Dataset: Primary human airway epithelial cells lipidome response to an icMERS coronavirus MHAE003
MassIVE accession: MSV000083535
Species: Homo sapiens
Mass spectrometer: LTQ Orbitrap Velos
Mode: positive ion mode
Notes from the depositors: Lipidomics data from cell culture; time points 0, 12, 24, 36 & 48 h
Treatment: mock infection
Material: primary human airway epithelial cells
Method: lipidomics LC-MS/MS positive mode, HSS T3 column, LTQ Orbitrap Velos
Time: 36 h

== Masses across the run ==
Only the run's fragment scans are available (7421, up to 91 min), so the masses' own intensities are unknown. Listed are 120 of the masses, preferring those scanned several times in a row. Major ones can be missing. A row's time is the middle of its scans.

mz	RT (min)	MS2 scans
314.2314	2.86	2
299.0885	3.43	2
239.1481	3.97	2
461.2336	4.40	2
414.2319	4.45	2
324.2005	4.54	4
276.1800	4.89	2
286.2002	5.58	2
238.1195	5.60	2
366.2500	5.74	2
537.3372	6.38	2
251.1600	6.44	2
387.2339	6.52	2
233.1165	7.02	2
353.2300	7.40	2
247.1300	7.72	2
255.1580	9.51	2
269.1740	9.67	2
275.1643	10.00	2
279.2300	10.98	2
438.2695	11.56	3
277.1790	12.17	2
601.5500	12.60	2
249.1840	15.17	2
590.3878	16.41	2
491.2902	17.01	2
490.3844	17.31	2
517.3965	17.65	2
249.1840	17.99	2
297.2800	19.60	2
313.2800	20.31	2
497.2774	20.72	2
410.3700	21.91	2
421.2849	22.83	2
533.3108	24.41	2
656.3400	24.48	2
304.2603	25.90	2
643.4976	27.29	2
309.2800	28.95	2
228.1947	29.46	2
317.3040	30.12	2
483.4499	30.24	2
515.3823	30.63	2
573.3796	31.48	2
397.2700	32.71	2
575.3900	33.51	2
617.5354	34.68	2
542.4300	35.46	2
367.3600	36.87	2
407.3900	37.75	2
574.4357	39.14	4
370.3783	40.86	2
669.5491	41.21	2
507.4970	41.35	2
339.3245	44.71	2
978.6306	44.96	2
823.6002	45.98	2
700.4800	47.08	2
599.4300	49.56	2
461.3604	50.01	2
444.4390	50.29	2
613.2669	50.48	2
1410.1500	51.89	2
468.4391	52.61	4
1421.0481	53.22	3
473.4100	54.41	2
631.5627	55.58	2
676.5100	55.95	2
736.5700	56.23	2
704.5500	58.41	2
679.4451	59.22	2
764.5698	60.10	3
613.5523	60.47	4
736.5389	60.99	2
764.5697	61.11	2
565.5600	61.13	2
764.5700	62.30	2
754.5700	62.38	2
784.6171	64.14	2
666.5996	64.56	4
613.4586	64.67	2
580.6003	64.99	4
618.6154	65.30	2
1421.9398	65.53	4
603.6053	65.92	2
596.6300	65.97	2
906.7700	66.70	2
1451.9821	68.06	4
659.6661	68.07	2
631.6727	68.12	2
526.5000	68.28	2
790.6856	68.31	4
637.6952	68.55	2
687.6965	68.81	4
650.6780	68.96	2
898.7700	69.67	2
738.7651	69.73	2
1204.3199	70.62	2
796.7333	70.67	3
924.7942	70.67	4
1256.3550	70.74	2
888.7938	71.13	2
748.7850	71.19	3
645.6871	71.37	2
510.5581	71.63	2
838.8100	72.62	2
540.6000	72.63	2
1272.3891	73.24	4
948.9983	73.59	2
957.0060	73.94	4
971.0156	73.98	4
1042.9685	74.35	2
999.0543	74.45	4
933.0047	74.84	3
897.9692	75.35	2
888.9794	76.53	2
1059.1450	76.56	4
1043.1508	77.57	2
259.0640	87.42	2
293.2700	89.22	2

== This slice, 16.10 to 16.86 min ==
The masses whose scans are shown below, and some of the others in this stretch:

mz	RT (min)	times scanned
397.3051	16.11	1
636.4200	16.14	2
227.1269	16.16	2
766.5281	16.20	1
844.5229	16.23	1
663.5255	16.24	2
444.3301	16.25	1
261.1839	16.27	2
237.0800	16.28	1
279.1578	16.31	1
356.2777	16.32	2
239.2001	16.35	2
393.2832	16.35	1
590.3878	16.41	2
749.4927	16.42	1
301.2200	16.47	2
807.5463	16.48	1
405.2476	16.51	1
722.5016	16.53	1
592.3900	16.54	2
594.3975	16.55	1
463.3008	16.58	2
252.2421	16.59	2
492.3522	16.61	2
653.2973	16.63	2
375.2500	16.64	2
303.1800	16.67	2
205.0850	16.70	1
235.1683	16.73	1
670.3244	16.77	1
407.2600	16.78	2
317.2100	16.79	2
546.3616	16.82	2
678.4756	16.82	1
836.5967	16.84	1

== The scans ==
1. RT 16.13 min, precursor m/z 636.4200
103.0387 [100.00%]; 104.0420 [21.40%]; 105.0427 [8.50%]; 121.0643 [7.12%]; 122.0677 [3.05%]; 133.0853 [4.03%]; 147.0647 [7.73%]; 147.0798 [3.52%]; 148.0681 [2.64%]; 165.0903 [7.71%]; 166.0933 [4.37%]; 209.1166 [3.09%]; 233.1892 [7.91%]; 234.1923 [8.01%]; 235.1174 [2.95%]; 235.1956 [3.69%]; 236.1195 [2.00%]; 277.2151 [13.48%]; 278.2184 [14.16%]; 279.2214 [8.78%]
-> Ion formula probably C32H60NO11+. The selected precursor is its M+2 isotope peak. (p = 0.56)

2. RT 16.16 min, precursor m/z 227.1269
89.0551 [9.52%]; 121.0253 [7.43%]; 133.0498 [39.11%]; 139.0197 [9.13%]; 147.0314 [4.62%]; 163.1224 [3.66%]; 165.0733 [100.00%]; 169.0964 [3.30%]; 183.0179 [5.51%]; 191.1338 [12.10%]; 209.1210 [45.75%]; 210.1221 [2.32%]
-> Ion formula C12H19O4+; adduct and structure open. This scan alone may not settle the call. Some main peaks are unassigned, so the spectrum may be mixed.

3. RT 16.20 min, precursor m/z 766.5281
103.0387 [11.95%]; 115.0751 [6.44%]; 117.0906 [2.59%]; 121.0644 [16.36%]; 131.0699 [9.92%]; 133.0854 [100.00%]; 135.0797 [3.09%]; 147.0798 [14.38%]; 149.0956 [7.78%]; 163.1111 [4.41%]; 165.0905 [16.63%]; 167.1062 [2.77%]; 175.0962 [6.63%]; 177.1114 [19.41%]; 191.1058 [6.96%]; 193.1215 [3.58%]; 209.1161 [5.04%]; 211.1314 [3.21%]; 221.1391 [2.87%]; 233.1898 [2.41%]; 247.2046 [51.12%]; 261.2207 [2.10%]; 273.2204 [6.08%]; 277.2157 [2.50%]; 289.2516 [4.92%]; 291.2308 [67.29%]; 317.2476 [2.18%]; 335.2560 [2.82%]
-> [M+NH4]+ of C39H72O13; a weak lead is CCCCCCCCCc1ccc(OCCOCCOCCOCCOCCOCCOCCOCCOCCOCCOCCOCCO)cc1 or something close to it. (p = 0.53).
Peak formulas, by exact mass: 103.0387 C4H7O3+ | 115.0751 C6H11O2+ | 121.0644 C8H9O+ | 131.0699 C6H11O3+ | 133.0854 C6H13O3+ | 147.0798 C10H11O+ | 149.0956 C10H13O+ | 163.1111 C11H15O+ | 165.0905 C10H13O2+ | 175.0962 C8H15O4+ | 177.1114 C8H17O4+ | 191.1058 C12H15O2+ | 209.1161 C12H17O3+ | 247.2046 C17H27O+ | 273.2204 C19H29O+ | 289.2516 C20H33O+ | 291.2308 C19H31O2+
Candidates for C39H72O13 [M+NH4]+, with the chance of each: CCCCCCCCCc1ccc(OCCOCCOCCOCCOCCOCCOCCOCCOCCOCCOCCOCCO)cc1, p=36% | CCC(C)CCC(CC)c1ccc(OCCOCCOCCOCCOCCOCCOCCOCCOCCOCCOCCOCCO)cc1, p=4% | CCCCCCC(C)(C)c1ccc(OCCOCCOCCOCCOCCOCCOCCOCCOCCOCCOCCOCCO)cc1, p=3% | something else, p=57%

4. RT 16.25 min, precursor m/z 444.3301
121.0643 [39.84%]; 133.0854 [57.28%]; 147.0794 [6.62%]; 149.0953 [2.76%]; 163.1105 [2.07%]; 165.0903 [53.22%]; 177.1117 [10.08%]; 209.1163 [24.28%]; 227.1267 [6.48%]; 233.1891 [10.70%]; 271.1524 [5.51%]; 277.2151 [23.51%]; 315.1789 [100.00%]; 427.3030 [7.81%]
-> Likely CC(C)(C)CC(C)(C)c1ccc(OCCOCCOCCOCCOCCO)cc1 (C24H42O6, [M+NH4]+). (p = 0.71). Likely class: Benzene and substituted derivatives.
Peak formulas, by exact mass: 121.0643 C8H9O+ | 147.0794 C10H11O+ | 165.0903 C10H13O2+ | 209.1163 C12H17O3+ | 227.1267 C12H19O4+ | 233.1891 C16H25O+ (*CCOc1ccc(C(C)(C)CC(C)(C)C)cc1) | 271.1524 C14H23O5+ (C10H23NO lost) | 315.1789 C16H27O6+ (*c1ccc(OCCOCCOCCOCCOCCO)cc1) | 427.3030 C24H43O6+ (NH3 lost)
Candidates for C24H42O6 [M+NH4]+, with the chance of each: CC(C)(C)CC(C)(C)c1ccc(OCCOCCOCCOCCOCCO)cc1, p=71% | CCCCCC(C)(C)c1ccc(OCCOCCOCCOCCOCCO)cc1, p=4% | something else, p=25%

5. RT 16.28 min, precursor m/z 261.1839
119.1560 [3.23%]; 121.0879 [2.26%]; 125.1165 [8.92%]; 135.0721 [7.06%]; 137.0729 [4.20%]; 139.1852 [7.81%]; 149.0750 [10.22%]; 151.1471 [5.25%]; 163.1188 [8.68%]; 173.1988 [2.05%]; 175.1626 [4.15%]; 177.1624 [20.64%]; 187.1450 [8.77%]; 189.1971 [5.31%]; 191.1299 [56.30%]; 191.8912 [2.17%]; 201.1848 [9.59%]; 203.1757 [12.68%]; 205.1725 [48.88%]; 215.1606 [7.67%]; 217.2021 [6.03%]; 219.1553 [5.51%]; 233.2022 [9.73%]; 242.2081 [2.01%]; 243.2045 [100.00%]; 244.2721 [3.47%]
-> Ion formula C17H25O2+; adduct and structure open. This scan alone may not settle the call. Some main peaks are unassigned, so the spectrum may be mixed.

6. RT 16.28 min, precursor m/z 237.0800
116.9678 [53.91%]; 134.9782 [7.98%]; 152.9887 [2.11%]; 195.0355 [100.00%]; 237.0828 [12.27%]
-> Reads as inorganic or metal-containing ion. (p = 0.93)

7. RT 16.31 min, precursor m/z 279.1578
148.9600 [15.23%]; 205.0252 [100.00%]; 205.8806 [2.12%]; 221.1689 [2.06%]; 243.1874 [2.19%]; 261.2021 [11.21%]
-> Ion formula C16H23O4+; adduct and structure open. This scan alone may not settle the call. Some main peaks are unassigned, so the spectrum may be mixed.

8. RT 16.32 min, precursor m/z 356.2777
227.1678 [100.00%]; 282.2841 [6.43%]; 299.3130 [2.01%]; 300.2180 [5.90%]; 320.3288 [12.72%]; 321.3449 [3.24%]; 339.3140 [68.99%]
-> Ion formula probably C20H38NO4+. This scan alone may not settle the call. Some main peaks are unassigned, so the spectrum may be mixed.

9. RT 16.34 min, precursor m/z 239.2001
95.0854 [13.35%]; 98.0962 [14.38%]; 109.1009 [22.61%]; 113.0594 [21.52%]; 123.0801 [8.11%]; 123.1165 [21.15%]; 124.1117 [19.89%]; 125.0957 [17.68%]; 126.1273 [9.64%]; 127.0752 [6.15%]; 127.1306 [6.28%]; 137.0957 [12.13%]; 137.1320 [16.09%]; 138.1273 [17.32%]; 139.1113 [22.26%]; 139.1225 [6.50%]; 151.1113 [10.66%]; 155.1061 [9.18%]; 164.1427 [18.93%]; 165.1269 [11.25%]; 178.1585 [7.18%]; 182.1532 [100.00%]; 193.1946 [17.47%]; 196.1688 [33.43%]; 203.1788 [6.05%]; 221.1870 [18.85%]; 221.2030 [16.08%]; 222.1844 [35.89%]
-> C15H27O2+; most likely C15H26O2 as [M+H]+. No structure assigned.

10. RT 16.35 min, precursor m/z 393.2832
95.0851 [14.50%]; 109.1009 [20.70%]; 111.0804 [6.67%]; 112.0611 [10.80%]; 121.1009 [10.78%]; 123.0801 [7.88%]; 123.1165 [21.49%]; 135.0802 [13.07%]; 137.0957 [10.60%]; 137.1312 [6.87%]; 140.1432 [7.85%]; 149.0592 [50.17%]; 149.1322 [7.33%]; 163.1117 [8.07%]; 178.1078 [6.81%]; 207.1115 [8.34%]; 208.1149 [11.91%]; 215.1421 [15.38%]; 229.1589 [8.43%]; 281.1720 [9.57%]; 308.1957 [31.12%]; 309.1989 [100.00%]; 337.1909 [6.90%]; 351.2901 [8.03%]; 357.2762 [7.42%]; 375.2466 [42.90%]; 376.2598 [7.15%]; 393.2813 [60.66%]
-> By mass alone: 149.1322 C11H17+, 140.1432 C9H18N+, 123.1165 C9H15+, 121.1009 C9H13+, 109.1009 C8H13+, 95.0851 C7H11+. Formula: undetermined. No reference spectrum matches.

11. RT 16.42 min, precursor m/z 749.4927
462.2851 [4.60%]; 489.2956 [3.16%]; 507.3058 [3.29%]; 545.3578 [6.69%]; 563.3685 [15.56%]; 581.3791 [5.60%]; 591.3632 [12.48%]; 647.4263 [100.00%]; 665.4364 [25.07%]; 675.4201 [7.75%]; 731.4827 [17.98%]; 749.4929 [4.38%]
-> Precursor loses H2O to 731.4827. Formula candidates: C46H69O8+, score 0.69; C41H69N2O10+, score 0.25. If right, neutral C46H68O8, [M+H]+. If C46H69O8+: fragment formulas: 731.4827 C46H67O7+, 675.4201 C42H59O7+, 665.4364 C41H61O7+, 647.4263 C41H59O6+, 591.3632 C37H51O6+, 581.3791 C36H53O6+, 563.3685 C36H51O5+, 545.3578 C36H49O4+. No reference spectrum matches.

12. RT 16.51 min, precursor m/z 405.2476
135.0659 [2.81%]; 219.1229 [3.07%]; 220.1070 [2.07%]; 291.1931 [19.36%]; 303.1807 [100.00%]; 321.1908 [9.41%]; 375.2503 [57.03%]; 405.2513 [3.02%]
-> Formula candidates: C21H33N4O4+, score 0.09. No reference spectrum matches.

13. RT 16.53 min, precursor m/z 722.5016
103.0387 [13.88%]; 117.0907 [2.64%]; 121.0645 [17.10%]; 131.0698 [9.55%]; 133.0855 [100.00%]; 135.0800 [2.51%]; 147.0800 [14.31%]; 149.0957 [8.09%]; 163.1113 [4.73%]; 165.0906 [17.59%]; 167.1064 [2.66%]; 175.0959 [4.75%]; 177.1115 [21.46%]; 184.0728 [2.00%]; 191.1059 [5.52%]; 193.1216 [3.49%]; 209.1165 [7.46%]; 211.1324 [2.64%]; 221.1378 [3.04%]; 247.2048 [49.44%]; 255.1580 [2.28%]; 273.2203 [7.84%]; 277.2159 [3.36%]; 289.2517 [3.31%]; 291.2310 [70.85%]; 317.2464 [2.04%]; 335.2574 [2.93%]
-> [M+NH4]+ of C37H68O12; a weak lead is CCCCCCCCCc1ccc(OCCOCCOCCOCCOCCOCCOCCOCCOCCOCCOCCO)cc1 or something close to it. (p = 0.53).
Peak formulas, by exact mass: 103.0387 C4H7O3+ | 121.0645 C8H9O+ | 131.0698 C6H11O3+ | 133.0855 C6H13O3+ | 147.0800 C10H11O+ | 149.0957 C10H13O+ | 163.1113 C11H15O+ | 165.0906 C10H13O2+ | 175.0959 C8H15O4+ | 177.1115 C8H17O4+ | 191.1059 C12H15O2+ | 209.1165 C12H17O3+ | 247.2048 C17H27O+ | 273.2203 C19H29O+ | 291.2310 C19H31O2+
Candidates for C37H68O12 [M+NH4]+, with the chance of each: CCCCCCCCCc1ccc(OCCOCCOCCOCCOCCOCCOCCOCCOCCOCCOCCO)cc1, p=39% | CCCCCCC(C)(C)c1ccc(OCCOCCOCCOCCOCCOCCOCCOCCOCCOCCOCCO)cc1, p=5% | CCC(C)CCC(CC)c1ccc(OCCOCCOCCOCCOCCOCCOCCOCCOCCOCCOCCO)cc1, p=5% | CCCCCC(C)(CC)c1ccc(OCCOCCOCCOCCOCCOCCOCCOCCOCCOCCOCCO)cc1, p=4% | something else, p=47%

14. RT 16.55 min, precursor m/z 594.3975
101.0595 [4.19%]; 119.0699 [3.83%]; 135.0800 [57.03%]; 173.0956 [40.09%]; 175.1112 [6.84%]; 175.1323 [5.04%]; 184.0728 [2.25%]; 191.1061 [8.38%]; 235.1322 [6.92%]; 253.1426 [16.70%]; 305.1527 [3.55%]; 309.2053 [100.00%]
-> C33H56NO8+; most likely C33H52O8 as [M+NH4]+. No structure assigned. (p = 0.99).
Peak formulas, by exact mass: 101.0595 C5H9O2+ | 135.0800 C9H11O+ | 173.0956 C12H13O+ | 175.1112 C12H15O+ | 175.1323 C9H19O3+ | 191.1061 C12H15O2+ | 235.1322 C14H19O3+ | 253.1426 C14H21O4+ | 309.2053 C18H29O4+
Candidates for C33H52O8 [M+NH4]+, with the chance of each: CCCCOCCOCC(O)COc1ccc(C(C)(C)c2ccc(OCC(O)COCCOCCCC)cc2)cc1 (in silico), p=21% | something else, p=79%

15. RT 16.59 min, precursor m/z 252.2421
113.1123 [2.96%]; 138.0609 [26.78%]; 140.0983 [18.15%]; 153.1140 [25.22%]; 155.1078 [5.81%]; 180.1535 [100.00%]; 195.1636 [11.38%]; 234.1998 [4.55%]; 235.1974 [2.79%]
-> Ion formula C15H30N3+; adduct and structure open. This scan alone may not settle the call. Some main peaks are unassigned, so the spectrum may be mixed.

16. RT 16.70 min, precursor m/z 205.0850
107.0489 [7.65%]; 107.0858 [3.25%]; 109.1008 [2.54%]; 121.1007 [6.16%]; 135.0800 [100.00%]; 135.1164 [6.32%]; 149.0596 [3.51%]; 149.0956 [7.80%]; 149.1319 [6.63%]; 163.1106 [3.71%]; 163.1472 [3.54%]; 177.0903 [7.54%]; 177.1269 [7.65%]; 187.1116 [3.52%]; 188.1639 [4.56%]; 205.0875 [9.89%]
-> Ion formula C12H13O3+; adduct and structure open. (p = 0.94).
Peak formulas, by exact mass: 107.0489 C7H7O+ (C5H6O2 lost) | 121.1007 C9H13+ (C3O3 lost) | 135.0800 C9H11O+ (C3H2O2 lost) | 149.0956 C10H13O+ (C2O2 lost) | 177.0903 C11H13O2+ (CO lost) | 205.0875 precursor

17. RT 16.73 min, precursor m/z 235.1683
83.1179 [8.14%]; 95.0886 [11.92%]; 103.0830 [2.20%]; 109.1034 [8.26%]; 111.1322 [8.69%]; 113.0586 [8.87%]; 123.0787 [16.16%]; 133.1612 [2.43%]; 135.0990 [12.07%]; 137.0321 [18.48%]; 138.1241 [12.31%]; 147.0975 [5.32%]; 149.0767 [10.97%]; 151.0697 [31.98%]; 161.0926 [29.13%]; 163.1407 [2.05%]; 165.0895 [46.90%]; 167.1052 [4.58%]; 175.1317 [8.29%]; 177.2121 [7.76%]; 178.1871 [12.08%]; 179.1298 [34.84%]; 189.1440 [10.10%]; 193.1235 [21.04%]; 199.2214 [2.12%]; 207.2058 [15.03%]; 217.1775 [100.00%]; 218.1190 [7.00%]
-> Ion formula probably C15H23O2+. Some main peaks are unassigned, so the spectrum may be mixed.

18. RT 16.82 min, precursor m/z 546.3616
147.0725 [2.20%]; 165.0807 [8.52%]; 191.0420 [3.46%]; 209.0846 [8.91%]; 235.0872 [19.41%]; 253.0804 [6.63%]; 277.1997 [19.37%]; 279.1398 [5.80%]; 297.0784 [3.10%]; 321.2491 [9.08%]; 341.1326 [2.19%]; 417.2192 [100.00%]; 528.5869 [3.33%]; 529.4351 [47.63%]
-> Ion formula C28H52NO9+; adduct and structure open. This scan alone may not settle the call. Some main peaks are unassigned, so the spectrum may be mixed.

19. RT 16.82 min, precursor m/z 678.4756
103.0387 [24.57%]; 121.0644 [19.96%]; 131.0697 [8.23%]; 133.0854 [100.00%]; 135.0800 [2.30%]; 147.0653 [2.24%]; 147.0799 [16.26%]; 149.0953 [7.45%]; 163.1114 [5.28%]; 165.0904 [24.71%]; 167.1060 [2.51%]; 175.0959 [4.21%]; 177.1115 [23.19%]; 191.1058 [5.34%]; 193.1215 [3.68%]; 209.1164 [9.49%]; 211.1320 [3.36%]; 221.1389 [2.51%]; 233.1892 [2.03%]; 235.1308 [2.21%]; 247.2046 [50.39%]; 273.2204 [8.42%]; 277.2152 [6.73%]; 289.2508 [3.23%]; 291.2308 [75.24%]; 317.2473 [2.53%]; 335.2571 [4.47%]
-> [M+NH4]+ of C35H64O11; a weak lead is CCCCCCCCCc1ccc(OCCOCCOCCOCCOCCOCCOCCOCCOCCOCCO)cc1 or something close to it. (p = 0.53). Likely class: Phenol ethers.
Peak formulas, by exact mass: 103.0387 C4H7O3+ | 121.0644 C8H9O+ | 131.0697 C6H11O3+ | 133.0854 C6H13O3+ | 147.0799 C10H11O+ | 149.0953 C10H13O+ | 163.1114 C11H15O+ | 165.0904 C10H13O2+ | 175.0959 C8H15O4+ | 177.1115 C8H17O4+ | 191.1058 C12H15O2+ | 209.1164 C12H17O3+ | 247.2046 C17H27O+ | 273.2204 C19H29O+ | 277.2152 C18H29O2+ | 291.2308 C19H31O2+ | 335.2571 C21H35O3+
Candidates for C35H64O11 [M+NH4]+, with the chance of each: CCCCCCCCCc1ccc(OCCOCCOCCOCCOCCOCCOCCOCCOCCOCCO)cc1, p=34% | CC(C)CC(C)CC(C)c1ccc(OCCOCCOCCOCCOCCOCCOCCOCCOCCOCCO)cc1, p=6% | CCC(C)CCC(CC)c1ccc(OCCOCCOCCOCCOCCOCCOCCOCCOCCOCCO)cc1, p=6% | CCCCCCC(C)(C)c1ccc(OCCOCCOCCOCCOCCOCCOCCOCCOCCOCCO)cc1, p=4% | CC(C)CCCCCCc1ccc(OCCOCCOCCOCCOCCOCCOCCOCCOCCOCCO)cc1, p=3% | something else, p=47%

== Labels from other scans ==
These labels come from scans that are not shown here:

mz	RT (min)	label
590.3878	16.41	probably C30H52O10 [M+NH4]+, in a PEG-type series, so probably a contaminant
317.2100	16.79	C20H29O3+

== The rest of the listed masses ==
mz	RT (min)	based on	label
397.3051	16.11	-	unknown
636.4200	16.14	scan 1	perhaps an isotope peak of C32H60NO11+
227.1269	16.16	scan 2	probably C12H19O4+ (the spectrum may be mixed)
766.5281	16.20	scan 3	tentatively CCCCCCCCCc1ccc(OCCOCCOCCOCCOCCOCCOCCOCCOCCOCCOCCOCCO)cc1 or an isomer, C39H72O13 [M+NH4]+, usually a lab contaminant
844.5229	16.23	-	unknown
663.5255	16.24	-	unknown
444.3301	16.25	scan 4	likely CC(C)(C)CC(C)(C)c1ccc(OCCOCCOCCOCCOCCO)cc1, C24H42O6 [M+NH4]+, usually a lab contaminant
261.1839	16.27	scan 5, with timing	probably C17H25O2+ (the spectrum may be mixed), though it may just be [M+Na]+ of the molecule that gives 239.2001 (C15H26O2)
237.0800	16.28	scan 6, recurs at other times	probably an inorganic or metal-containing ion (perhaps background, or a peak's tail)
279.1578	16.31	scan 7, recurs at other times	probably C16H23O4+ (the spectrum may be mixed) (perhaps background, or a peak's tail)
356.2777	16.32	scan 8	tentatively C20H38NO4+ (the spectrum may be mixed)
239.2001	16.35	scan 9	probably C15H26O2 [M+H]+
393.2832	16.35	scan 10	unknown
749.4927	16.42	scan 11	unknown
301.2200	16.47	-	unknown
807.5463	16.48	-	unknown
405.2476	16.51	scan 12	unknown
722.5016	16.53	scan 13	tentatively CCCCCCCCCc1ccc(OCCOCCOCCOCCOCCOCCOCCOCCOCCOCCOCCO)cc1 or an isomer, C37H68O12 [M+NH4]+, usually a lab contaminant
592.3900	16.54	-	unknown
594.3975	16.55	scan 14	probably C33H52O8 [M+NH4]+
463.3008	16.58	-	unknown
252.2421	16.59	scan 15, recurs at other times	probably C15H30N3+ (the spectrum may be mixed) (perhaps background, or a peak's tail)
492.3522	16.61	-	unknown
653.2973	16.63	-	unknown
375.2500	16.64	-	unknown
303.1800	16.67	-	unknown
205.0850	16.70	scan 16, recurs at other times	C12H13O3+ (perhaps background, or a peak's tail)
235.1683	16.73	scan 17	tentatively C15H23O2+ (the spectrum may be mixed)
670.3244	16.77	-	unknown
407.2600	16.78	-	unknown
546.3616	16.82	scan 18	probably C28H52NO9+ (the spectrum may be mixed), in a PEG-type series, so probably a contaminant
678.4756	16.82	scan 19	tentatively CCCCCCCCCc1ccc(OCCOCCOCCOCCOCCOCCOCCOCCOCCOCCO)cc1 or an isomer, C35H64O11 [M+NH4]+, usually a lab contaminant
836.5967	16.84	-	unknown